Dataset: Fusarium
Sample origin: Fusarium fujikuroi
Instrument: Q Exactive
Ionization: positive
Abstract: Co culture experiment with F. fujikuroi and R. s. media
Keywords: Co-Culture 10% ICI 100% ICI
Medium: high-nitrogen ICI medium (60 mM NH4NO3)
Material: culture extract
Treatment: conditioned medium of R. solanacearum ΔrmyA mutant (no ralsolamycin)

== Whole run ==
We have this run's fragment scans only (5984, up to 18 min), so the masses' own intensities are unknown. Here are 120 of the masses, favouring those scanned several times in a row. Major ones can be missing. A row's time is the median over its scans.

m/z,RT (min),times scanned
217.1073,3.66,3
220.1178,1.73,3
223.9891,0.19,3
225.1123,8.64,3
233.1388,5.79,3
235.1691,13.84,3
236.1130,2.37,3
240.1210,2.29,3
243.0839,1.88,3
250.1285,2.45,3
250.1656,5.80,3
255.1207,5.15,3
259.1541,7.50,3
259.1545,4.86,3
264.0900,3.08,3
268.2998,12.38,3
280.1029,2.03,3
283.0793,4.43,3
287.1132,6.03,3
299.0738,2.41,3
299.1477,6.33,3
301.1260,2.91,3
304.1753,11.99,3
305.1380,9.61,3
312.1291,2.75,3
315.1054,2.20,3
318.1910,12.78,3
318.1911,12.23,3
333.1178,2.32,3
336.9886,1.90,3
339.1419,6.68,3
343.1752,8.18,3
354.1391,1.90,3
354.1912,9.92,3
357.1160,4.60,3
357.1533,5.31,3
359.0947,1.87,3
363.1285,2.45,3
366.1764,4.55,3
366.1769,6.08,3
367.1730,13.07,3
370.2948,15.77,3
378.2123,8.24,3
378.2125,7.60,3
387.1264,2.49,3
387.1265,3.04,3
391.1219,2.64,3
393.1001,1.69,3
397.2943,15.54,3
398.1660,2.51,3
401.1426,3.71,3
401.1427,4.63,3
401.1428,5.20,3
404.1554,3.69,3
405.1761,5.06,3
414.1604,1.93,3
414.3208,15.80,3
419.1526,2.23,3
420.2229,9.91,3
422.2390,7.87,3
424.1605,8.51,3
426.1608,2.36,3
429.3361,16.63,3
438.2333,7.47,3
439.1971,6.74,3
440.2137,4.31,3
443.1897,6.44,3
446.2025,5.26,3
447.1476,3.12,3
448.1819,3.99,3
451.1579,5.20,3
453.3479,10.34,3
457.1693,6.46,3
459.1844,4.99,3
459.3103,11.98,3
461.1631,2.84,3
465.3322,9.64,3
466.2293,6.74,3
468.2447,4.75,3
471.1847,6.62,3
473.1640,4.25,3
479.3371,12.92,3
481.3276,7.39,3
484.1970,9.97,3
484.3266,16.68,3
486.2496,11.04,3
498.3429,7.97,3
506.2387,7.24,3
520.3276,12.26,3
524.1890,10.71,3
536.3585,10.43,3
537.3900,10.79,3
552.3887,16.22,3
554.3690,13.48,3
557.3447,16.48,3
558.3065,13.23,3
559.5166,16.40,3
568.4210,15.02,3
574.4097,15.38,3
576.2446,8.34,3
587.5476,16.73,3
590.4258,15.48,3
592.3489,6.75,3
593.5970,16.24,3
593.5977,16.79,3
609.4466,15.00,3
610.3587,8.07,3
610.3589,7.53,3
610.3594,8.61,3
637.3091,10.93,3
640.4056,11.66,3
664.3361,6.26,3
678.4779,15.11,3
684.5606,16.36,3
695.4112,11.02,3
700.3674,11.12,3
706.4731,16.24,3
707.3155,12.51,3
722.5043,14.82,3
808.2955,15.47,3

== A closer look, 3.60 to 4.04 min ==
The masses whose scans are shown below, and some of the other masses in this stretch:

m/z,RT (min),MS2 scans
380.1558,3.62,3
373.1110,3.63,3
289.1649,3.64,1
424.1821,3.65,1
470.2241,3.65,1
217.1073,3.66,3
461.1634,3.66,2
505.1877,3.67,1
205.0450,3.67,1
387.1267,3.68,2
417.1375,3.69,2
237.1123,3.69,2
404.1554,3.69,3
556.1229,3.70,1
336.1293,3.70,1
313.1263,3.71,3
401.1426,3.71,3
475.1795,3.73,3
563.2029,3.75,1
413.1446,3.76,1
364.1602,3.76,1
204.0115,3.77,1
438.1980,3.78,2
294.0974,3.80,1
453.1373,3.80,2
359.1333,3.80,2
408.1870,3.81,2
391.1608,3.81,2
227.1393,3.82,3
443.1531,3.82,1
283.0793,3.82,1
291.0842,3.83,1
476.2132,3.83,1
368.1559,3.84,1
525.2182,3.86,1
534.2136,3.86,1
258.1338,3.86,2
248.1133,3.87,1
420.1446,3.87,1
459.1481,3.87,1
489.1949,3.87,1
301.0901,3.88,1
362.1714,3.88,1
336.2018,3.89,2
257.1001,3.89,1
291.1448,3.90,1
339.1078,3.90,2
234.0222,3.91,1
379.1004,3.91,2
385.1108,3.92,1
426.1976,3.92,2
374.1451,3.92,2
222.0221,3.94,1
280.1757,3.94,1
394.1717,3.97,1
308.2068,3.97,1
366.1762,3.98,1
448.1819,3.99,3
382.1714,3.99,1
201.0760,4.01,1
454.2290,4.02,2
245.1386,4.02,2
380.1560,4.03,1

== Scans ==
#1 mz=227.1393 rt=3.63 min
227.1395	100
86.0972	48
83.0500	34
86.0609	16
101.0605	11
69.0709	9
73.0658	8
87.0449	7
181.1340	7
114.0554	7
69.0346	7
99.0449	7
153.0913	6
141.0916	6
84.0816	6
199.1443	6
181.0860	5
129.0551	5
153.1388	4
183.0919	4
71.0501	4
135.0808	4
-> Ion C11H19N2O3+, likely [M+H]+ of C11H18N2O3; structure open. Confidence 0.78. Class: Carboxylic acids and derivatives.
Peaks: 69.0346 C4H5O+; 69.0709 C5H9+; 71.0501 C4H7O+; 73.0658 C4H9O+; 83.0500 C5H7O+; 84.0816 C5H10N+; 86.0609 C4H8NO+; 86.0972 C5H12N+; 87.0449 C4H7O2+; 99.0449 C5H7O2+; 101.0605 C5H9O2+; 114.0554 C5H8NO2+; 129.0551 C6H9O3+ (C5H10N2 lost); 135.0808 C9H11O+ (C2H8N2O2 lost); 141.0916 C8H13O2+ (C3H6N2O lost); 153.0913 C9H13O2+ (C2H6N2O lost); 153.1388 C9H17N2+ (C2H2O3 lost); 181.0860 C10H13O3+ (CH6N2 lost); 181.1340 C10H17N2O+ (CH2O2 lost); 199.1443 C10H19N2O2+ (CO lost); 227.1395 C11H19N2O3+ precursor

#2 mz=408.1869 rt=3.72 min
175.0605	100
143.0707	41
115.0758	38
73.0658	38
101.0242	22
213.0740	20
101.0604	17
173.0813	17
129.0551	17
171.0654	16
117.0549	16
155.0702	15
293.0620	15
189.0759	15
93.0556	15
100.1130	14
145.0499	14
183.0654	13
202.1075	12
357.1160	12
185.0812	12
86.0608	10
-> By mass alone: 117.0549 C5H9O3+, 101.0604 C5H9O2+, 101.0242 C4H5O3+, 100.1130 C6H14N+, 93.0556 C3H9O3+, 86.0608 C4H8NO+, 73.0658 C4H9O+.

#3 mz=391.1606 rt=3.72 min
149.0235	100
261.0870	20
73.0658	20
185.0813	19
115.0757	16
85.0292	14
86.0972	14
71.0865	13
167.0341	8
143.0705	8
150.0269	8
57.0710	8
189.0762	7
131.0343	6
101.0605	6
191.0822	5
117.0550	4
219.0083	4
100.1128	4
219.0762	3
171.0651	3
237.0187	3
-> By mass alone: 101.0605 C5H9O2+, 86.0972 C5H12N+, 85.0292 C4H5O2+, 73.0658 C4H9O+, 71.0865 C5H11+, 57.0710 C4H9+. Tentative formulas, best first: C18H23N4O6+, score 0.19. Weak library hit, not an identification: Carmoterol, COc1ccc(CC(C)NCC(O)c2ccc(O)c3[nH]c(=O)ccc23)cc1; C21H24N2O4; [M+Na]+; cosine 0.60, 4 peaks.

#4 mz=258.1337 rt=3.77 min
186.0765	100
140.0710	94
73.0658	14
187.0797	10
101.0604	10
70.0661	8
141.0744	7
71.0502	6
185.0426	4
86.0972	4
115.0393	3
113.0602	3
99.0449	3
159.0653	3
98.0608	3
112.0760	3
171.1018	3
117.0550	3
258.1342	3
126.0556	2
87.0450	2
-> Best ion formula, uncertain: C12H20NO5+. Confidence 0.67.
Peaks: 70.0661 C4H8N+; 71.0502 C4H7O+; 73.0658 C4H9O+; 101.0604 C5H9O2+; 140.0710 C7H10NO2+; 186.0765 C8H12NO4+ (C4H8O lost); 258.1342 C12H20NO5+ precursor

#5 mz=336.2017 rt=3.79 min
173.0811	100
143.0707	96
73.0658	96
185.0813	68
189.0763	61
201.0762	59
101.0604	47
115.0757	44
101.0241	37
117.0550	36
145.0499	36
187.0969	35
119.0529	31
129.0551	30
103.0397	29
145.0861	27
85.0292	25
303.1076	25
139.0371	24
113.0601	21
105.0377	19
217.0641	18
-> Best ion formula, uncertain: C15H30NO7+. Confidence 0.56.
Peaks: 73.0658 C4H9O+; 85.0292 C4H5O2+; 101.0241 C4H5O3+; 101.0604 C5H9O2+; 103.0397 C4H7O3+; 113.0601 C6H9O2+; 115.0757 C6H11O2+; 117.0550 C5H9O3+; 129.0551 C6H9O3+; 145.0499 C6H9O4+; 145.0861 C7H13O3+; 173.0811 C8H13O4+; 187.0969 C9H15O4+; 189.0763 C8H13O5+

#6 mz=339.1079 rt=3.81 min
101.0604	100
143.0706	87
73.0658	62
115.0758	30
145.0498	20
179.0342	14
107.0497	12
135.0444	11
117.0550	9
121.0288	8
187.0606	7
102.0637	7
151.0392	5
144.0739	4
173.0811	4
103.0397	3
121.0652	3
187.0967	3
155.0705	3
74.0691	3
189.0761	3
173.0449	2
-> Tentative formulas, best first: C16H19O8+, score 0.68; C17H15N4O4+, score 0.18. Under C16H19O8+: fragments: 187.0606 C8H11O5+, 179.0342 C9H7O4+, 151.0392 C8H7O3+, 145.0498 C6H9O4+, 135.0444 C8H7O2+, 121.0288 C7H5O2+, 117.0550 C5H9O3+, 115.0758 C6H11O2+, 107.0497 C7H7O+, 101.0604 C5H9O2+, 73.0658 C4H9O+.

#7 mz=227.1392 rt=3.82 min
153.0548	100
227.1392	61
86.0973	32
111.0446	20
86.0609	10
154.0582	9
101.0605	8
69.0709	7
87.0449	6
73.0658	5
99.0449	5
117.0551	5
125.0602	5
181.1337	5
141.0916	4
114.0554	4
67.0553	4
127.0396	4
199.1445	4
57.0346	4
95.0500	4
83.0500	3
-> Ion C11H19N2O3+, likely [M+H]+ of C11H18N2O3; structure open. Confidence 0.93. Class: Carboxylic acids and derivatives.
Chance of each structure for C11H18N2O3 [M+H]+: CCC(C)C1NC(=O)C2C(O)CCN2C1=O, p=6%; CCC(C)C1NC(=O)C2CC(O)CN2C1=O, p=5%; CCC(C)C1NC(=O)C2CCC(O)N2C1=O, p=3%; none of these, p=86%
Peaks: 67.0553 C5H7+; 69.0709 C5H9+; 73.0658 C4H9O+; 86.0609 C4H8NO+; 86.0973 C5H12N+; 87.0449 C4H7O2+; 99.0449 C5H7O2+; 101.0605 C5H9O2+; 111.0446 C6H7O2+; 114.0554 C5H8NO2+; 117.0551 C5H9O3+; 125.0602 C7H9O2+; 127.0396 C6H7O3+; 141.0916 C8H13O2+ (C3H6N2O lost); 153.0548 C8H9O3+ (C3H10N2 lost); 181.1337 C10H17N2O+ (CH2O2 lost); 227.1392 C11H19N2O3+ precursor

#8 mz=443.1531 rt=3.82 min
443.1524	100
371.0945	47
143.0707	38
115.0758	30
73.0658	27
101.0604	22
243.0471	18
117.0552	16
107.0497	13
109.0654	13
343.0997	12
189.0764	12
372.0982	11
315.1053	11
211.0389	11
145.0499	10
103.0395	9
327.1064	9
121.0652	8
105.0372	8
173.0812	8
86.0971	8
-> By mass alone: 117.0552 C5H9O3+, 103.0395 C4H7O3+, 101.0604 C5H9O2+, 86.0971 C5H12N+, 73.0658 C4H9O+. Possible markers: 86.0971 (leucine or isoleucine immonium).

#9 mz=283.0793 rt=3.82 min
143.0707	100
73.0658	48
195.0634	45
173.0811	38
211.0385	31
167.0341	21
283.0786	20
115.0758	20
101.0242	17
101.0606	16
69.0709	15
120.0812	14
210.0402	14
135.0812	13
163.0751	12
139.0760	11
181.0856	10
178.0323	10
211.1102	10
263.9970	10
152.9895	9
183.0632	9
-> By mass alone: 120.0812 C8H10N+, 101.0606 C5H9O2+, 101.0242 C4H5O3+, 73.0658 C4H9O+, 69.0709 C5H9+. Tentative formulas, best first: C11H16NaO7+, score 0.20.

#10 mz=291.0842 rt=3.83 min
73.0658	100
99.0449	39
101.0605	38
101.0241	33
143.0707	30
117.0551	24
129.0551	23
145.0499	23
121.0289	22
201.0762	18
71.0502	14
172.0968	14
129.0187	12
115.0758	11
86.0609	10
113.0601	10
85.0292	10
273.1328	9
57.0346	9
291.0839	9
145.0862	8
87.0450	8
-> By mass alone: 117.0551 C5H9O3+, 101.0605 C5H9O2+, 101.0241 C4H5O3+, 99.0449 C5H7O2+, 87.0450 C4H7O2+, 86.0609 C4H8NO+, 85.0292 C4H5O2+, 73.0658 C4H9O+, 71.0502 C4H7O+, 57.0346 C3H5O+.

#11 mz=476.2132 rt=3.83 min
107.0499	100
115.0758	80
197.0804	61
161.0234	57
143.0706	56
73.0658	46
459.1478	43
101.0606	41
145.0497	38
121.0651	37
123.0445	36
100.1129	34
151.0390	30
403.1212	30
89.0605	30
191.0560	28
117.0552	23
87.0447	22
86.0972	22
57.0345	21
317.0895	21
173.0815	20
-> Best ion formula, uncertain: C21H34NO11+. Confidence 0.53.
Peaks: 57.0345 C3H5O+; 73.0658 C4H9O+; 87.0447 C4H7O2+; 89.0605 C4H9O2+; 101.0606 C5H9O2+; 107.0499 C7H7O+; 115.0758 C6H11O2+; 117.0552 C5H9O3+; 121.0651 C8H9O+; 123.0445 C7H7O2+; 145.0497 C6H9O4+; 151.0390 C8H7O3+; 161.0234 C9H5O3+; 173.0815 C8H13O4+; 191.0560 C7H11O6+; 197.0804 C10H13O4+; 317.0895 C13H17O9+

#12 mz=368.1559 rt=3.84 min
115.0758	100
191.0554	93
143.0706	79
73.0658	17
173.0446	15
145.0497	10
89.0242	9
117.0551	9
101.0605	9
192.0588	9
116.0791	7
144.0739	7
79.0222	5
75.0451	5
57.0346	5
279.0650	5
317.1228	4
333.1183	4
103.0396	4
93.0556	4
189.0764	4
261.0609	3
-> By mass alone: 117.0551 C5H9O3+, 101.0605 C5H9O2+, 89.0242 C3H5O3+, 73.0658 C4H9O+.

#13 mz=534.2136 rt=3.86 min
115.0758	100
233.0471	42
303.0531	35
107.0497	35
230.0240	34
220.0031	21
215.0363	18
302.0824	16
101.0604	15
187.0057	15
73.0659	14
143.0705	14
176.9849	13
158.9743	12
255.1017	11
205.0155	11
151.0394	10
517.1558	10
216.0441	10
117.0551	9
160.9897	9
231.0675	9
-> By mass alone: 117.0551 C5H9O3+, 101.0604 C5H9O2+, 73.0659 C4H9O+. Tentative formulas, best first: C25H37NNaO8S+, score 0.11.

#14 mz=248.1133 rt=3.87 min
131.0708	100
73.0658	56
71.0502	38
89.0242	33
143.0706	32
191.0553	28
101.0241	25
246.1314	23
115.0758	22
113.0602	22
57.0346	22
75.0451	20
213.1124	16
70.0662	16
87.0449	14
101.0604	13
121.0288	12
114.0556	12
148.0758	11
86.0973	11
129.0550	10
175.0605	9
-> Tentative formulas, best first: C10H18NO6+, score 0.69. If right, neutral C10H17NO6, [M+H]+. Under C10H18NO6+: assigned product ions: 191.0553 C7H11O6+, 175.0605 C7H11O5+, 148.0758 C9H10NO+, 131.0708 C6H11O3+, 129.0550 C6H9O3+, 121.0288 C7H5O2+, 115.0758 C6H11O2+, 114.0556 C5H8NO2+, 113.0602 C6H9O2+, 101.0604 C5H9O2+, 101.0241 C4H5O3+, 89.0242 C3H5O3+, 87.0449 C4H7O2+, 86.0973 C5H12N+, 75.0451 C3H7O2+, 73.0658 C4H9O+, 71.0502 C4H7O+, 70.0662 C4H8N+, 57.0346 C3H5O+.

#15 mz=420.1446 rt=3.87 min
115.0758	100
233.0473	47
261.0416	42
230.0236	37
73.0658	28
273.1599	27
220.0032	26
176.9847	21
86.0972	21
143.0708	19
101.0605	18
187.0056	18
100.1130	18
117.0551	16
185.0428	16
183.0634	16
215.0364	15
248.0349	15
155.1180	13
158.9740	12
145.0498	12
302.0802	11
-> By mass alone: 117.0551 C5H9O3+, 101.0605 C5H9O2+, 100.1130 C6H14N+, 86.0972 C5H12N+, 73.0658 C4H9O+. Possible markers: 86.0972 (leucine or isoleucine immonium).

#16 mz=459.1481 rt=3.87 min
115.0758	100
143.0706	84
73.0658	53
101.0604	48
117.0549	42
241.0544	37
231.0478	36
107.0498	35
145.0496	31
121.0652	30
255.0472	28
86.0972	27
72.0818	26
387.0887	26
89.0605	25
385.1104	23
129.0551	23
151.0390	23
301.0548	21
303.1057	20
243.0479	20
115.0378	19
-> By mass alone: 117.0549 C5H9O3+, 107.0498 C7H7O+, 101.0604 C5H9O2+, 89.0605 C4H9O2+, 86.0972 C5H12N+, 73.0658 C4H9O+, 72.0818 C4H10N+. Possible markers: 89.0605 (polyethylene glycol unit), 86.0972 (leucine or isoleucine immonium).

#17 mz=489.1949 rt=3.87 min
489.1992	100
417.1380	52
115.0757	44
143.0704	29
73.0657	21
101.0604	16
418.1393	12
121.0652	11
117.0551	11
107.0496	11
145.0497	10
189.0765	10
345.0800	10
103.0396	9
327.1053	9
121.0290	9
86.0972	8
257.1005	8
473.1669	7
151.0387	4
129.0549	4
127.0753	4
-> By mass alone: 117.0551 C5H9O3+, 103.0396 C4H7O3+, 101.0604 C5H9O2+, 86.0972 C5H12N+, 73.0657 C4H9O+. Possible markers: 86.0972 (leucine or isoleucine immonium).

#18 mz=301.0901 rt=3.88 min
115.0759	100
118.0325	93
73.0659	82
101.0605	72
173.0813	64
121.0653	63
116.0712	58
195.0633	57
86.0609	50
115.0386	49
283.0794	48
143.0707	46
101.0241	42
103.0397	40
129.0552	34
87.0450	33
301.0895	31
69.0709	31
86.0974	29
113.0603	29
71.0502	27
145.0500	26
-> By mass alone: 116.0712 C5H10NO2+, 115.0386 C5H7O3+, 103.0397 C4H7O3+, 101.0605 C5H9O2+, 101.0241 C4H5O3+, 87.0450 C4H7O2+, 86.0974 C5H12N+, 86.0609 C4H8NO+, 73.0659 C4H9O+, 71.0502 C4H7O+, 69.0709 C5H9+. Possible markers: 86.0974 (leucine or isoleucine immonium).

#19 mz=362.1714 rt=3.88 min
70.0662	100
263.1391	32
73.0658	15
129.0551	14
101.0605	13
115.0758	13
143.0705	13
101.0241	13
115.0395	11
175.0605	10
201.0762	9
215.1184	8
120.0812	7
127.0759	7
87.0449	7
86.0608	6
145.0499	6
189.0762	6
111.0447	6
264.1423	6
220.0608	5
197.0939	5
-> Ion C18H24N3O5+, likely [M+H]+ of C18H23N3O5; structure open. Confidence 0.80.
Peaks: 70.0662 C4H8N+; 73.0658 C4H9O+; 86.0608 C4H8NO+; 87.0449 C4H7O2+; 101.0241 C4H5O3+; 101.0605 C5H9O2+; 111.0447 C6H7O2+; 115.0395 C5H7O3+; 115.0758 C6H11O2+; 120.0812 C8H10N+; 127.0759 C7H11O2+; 129.0551 C6H9O3+; 145.0499 C6H9O4+; 175.0605 C7H11O5+; 189.0762 C8H13O5+; 197.0939 C9H13N2O3+; 201.0762 C9H13O5+; 215.1184 C13H15N2O+; 220.0608 C11H10NO4+; 263.1391 C14H19N2O3+ (C4H5NO2 lost)

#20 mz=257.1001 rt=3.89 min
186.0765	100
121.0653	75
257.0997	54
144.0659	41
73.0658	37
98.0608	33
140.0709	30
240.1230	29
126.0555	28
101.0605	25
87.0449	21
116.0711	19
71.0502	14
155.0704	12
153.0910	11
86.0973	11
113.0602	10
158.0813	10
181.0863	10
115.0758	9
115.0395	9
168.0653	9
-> By mass alone: 116.0711 C5H10NO2+, 115.0395 C5H7O3+, 101.0605 C5H9O2+, 98.0608 C5H8NO+, 87.0449 C4H7O2+, 86.0973 C5H12N+, 73.0658 C4H9O+, 71.0502 C4H7O+.

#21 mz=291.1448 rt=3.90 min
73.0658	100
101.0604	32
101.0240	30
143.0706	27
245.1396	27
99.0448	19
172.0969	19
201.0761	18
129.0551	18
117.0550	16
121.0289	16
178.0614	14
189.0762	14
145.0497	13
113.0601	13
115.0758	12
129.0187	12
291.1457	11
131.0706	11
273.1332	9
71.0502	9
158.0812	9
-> Mass differences fit CH2O2 to 245.1396. Tentative formulas, best first: C13H23O7+, score 0.66; C14H19N4O3+, score 0.34. If right, neutral C13H22O7, [M+H]+. Under C13H23O7+: peaks explained: 273.1332 C13H21O6+, 245.1396 C12H21O5+, 201.0761 C9H13O5+, 189.0762 C8H13O5+, 145.0497 C6H9O4+, 131.0706 C6H11O3+, 129.0551 C6H9O3+, 129.0187 C5H5O4+, 121.0289 C7H5O2+, 117.0550 C5H9O3+, 115.0758 C6H11O2+, 113.0601 C6H9O2+, 101.0604 C5H9O2+, 101.0240 C4H5O3+, 99.0448 C5H7O2+, 73.0658 C4H9O+, 71.0502 C4H7O+.

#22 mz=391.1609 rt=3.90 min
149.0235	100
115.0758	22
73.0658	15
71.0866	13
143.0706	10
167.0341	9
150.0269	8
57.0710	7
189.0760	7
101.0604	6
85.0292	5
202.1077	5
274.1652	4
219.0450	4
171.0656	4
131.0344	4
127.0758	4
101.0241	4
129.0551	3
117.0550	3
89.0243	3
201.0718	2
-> By mass alone: 101.0604 C5H9O2+, 85.0292 C4H5O2+, 73.0658 C4H9O+, 71.0866 C5H11+, 57.0710 C4H9+. Tentative formulas, best first: C18H23N4O6+, score 0.25. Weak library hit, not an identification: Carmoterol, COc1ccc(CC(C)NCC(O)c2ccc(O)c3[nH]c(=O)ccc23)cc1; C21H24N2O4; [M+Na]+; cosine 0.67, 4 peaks.

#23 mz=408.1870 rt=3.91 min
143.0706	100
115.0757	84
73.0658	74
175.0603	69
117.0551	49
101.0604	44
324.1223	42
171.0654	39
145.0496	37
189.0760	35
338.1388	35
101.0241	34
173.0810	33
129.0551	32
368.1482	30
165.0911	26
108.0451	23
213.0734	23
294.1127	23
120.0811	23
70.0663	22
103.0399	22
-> Tentative formulas, best first: C17H30NO10+, score 0.56. Under C17H30NO10+: fragments: 189.0760 C8H13O5+, 175.0603 C7H11O5+, 173.0810 C8H13O4+, 171.0654 C8H11O4+, 165.0911 C10H13O2+, 145.0496 C6H9O4+, 129.0551 C6H9O3+, 117.0551 C5H9O3+, 115.0757 C6H11O2+, 103.0399 C4H7O3+, 101.0604 C5H9O2+, 101.0241 C4H5O3+, 73.0658 C4H9O+.

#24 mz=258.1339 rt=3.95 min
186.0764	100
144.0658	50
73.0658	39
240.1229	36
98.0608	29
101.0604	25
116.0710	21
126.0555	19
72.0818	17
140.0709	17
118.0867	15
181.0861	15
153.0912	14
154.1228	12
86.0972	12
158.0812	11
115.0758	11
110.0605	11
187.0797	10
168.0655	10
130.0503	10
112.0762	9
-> Best ion formula, uncertain: C12H20NO5+. Confidence 0.72.
Peaks: 72.0818 C4H10N+; 73.0658 C4H9O+; 86.0972 C5H12N+; 98.0608 C5H8NO+; 101.0604 C5H9O2+; 110.0605 C6H8NO+; 112.0762 C6H10NO+; 115.0758 C6H11O2+; 116.0710 C5H10NO2+; 118.0867 C5H12NO2+; 126.0555 C6H8NO2+; 130.0503 C5H8NO3+; 140.0709 C7H10NO2+; 144.0658 C6H10NO3+; 153.0912 C9H13O2+; 154.1228 C9H16NO+; 158.0812 C7H12NO3+; 168.0655 C8H10NO3+ (C4H10O2 lost); 181.0861 C10H13O3+ (C2H7NO2 lost); 186.0764 C8H12NO4+ (C4H8O lost); 240.1229 C12H18NO4+ (H2O lost)

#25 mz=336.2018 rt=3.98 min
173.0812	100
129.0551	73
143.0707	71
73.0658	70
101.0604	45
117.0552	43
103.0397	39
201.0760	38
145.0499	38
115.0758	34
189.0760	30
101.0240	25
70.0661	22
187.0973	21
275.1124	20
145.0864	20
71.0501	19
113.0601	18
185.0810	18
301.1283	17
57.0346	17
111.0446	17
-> Best ion formula, uncertain: C15H30NO7+. Confidence 0.56.
Peaks: 57.0346 C3H5O+; 71.0501 C4H7O+; 73.0658 C4H9O+; 101.0240 C4H5O3+; 101.0604 C5H9O2+; 103.0397 C4H7O3+; 111.0446 C6H7O2+; 113.0601 C6H9O2+; 115.0758 C6H11O2+; 117.0552 C5H9O3+; 129.0551 C6H9O3+; 145.0499 C6H9O4+; 145.0864 C7H13O3+; 173.0812 C8H13O4+; 187.0973 C9H15O4+; 189.0760 C8H13O5+

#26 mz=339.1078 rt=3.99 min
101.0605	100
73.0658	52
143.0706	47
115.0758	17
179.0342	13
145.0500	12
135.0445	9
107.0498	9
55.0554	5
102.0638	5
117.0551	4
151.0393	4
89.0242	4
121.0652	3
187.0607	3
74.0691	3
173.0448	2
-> Best ion formula, uncertain: C16H19O8+. This ion alone may not settle the call. Confidence 0.70.
Peaks: 55.0554 C4H7+; 73.0658 C4H9O+; 101.0605 C5H9O2+; 107.0498 C7H7O+; 115.0758 C6H11O2+; 117.0551 C5H9O3+; 135.0445 C8H7O2+; 145.0500 C6H9O4+; 151.0393 C8H7O3+; 179.0342 C9H7O4+

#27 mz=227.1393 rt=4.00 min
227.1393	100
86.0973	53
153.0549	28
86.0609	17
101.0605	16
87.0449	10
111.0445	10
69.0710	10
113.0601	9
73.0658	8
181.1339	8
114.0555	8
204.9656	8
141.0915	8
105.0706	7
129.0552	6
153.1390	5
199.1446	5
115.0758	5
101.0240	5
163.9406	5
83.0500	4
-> Ion C11H19N2O3+, likely [M+H]+ of C11H18N2O3; structure open. Confidence 0.96. Class: Carboxylic acids and derivatives.
Chance of each structure for C11H18N2O3 [M+H]+: CCC(C)C1NC(=O)C2C(O)CCN2C1=O, p=6%; CCC(C)C1NC(=O)C2CC(O)CN2C1=O, p=5%; CCC(C)C1NC(=O)C2CCC(O)N2C1=O, p=3%; none of these, p=86%
Peaks: 69.0710 C5H9+; 73.0658 C4H9O+; 83.0500 C5H7O+; 86.0609 C4H8NO+; 86.0973 C5H12N+; 87.0449 C4H7O2+; 101.0240 C4H5O3+; 101.0605 C5H9O2+; 105.0706 C8H9+; 111.0445 C6H7O2+; 113.0601 C6H9O2+; 114.0555 C5H8NO2+; 115.0758 C6H11O2+; 129.0552 C6H9O3+ (C5H10N2 lost); 141.0915 C8H13O2+ (C3H6N2O lost); 153.0549 C8H9O3+ (C3H10N2 lost); 153.1390 C9H17N2+ (C2H2O3 lost); 181.1339 C10H17N2O+ (CH2O2 lost); 199.1446 C10H19N2O2+ (CO lost); 227.1393 C11H19N2O3+ precursor

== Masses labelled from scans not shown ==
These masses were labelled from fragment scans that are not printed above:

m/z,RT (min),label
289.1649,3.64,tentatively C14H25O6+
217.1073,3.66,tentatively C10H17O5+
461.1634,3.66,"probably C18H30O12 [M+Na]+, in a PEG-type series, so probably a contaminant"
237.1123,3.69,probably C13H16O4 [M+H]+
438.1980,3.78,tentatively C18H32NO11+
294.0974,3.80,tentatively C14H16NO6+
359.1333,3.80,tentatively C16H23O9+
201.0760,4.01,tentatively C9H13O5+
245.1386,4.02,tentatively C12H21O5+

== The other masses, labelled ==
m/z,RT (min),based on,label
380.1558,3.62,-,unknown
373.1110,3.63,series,"likely an ethoxylated polymer, in a series with steps of C2H4O"
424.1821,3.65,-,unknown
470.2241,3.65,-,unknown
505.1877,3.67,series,"likely an ethoxylated polymer, in a series with steps of C2H4O"
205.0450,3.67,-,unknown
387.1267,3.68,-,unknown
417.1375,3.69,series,"likely an ethoxylated polymer, in a series with steps of C2H4O"
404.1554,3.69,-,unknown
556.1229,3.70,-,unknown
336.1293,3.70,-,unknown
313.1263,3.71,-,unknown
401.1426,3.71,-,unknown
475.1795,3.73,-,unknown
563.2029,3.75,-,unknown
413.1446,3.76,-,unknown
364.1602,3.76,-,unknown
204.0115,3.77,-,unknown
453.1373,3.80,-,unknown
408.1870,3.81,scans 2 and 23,unknown
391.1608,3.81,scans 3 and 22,unknown
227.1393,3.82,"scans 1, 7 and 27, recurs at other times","probably C11H18N2O3 [M+H]+ (perhaps background, or a peak's tail)"
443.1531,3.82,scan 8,unknown
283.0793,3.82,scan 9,unknown
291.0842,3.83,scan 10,unknown
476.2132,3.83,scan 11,tentatively C21H34NO11+
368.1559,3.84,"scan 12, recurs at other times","unknown (perhaps background, or a peak's tail)"
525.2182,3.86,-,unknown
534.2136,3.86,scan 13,unknown
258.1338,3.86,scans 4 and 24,tentatively C12H20NO5+
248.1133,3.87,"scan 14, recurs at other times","unknown (perhaps background, or a peak's tail)"
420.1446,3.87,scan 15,unknown
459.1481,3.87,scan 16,unknown
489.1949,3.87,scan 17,unknown
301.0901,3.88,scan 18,unknown
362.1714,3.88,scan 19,probably C18H23N3O5 [M+H]+
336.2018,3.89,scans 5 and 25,tentatively C15H30NO7+
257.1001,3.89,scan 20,unknown
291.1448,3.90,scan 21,unknown
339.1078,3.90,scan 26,tentatively C16H19O8+
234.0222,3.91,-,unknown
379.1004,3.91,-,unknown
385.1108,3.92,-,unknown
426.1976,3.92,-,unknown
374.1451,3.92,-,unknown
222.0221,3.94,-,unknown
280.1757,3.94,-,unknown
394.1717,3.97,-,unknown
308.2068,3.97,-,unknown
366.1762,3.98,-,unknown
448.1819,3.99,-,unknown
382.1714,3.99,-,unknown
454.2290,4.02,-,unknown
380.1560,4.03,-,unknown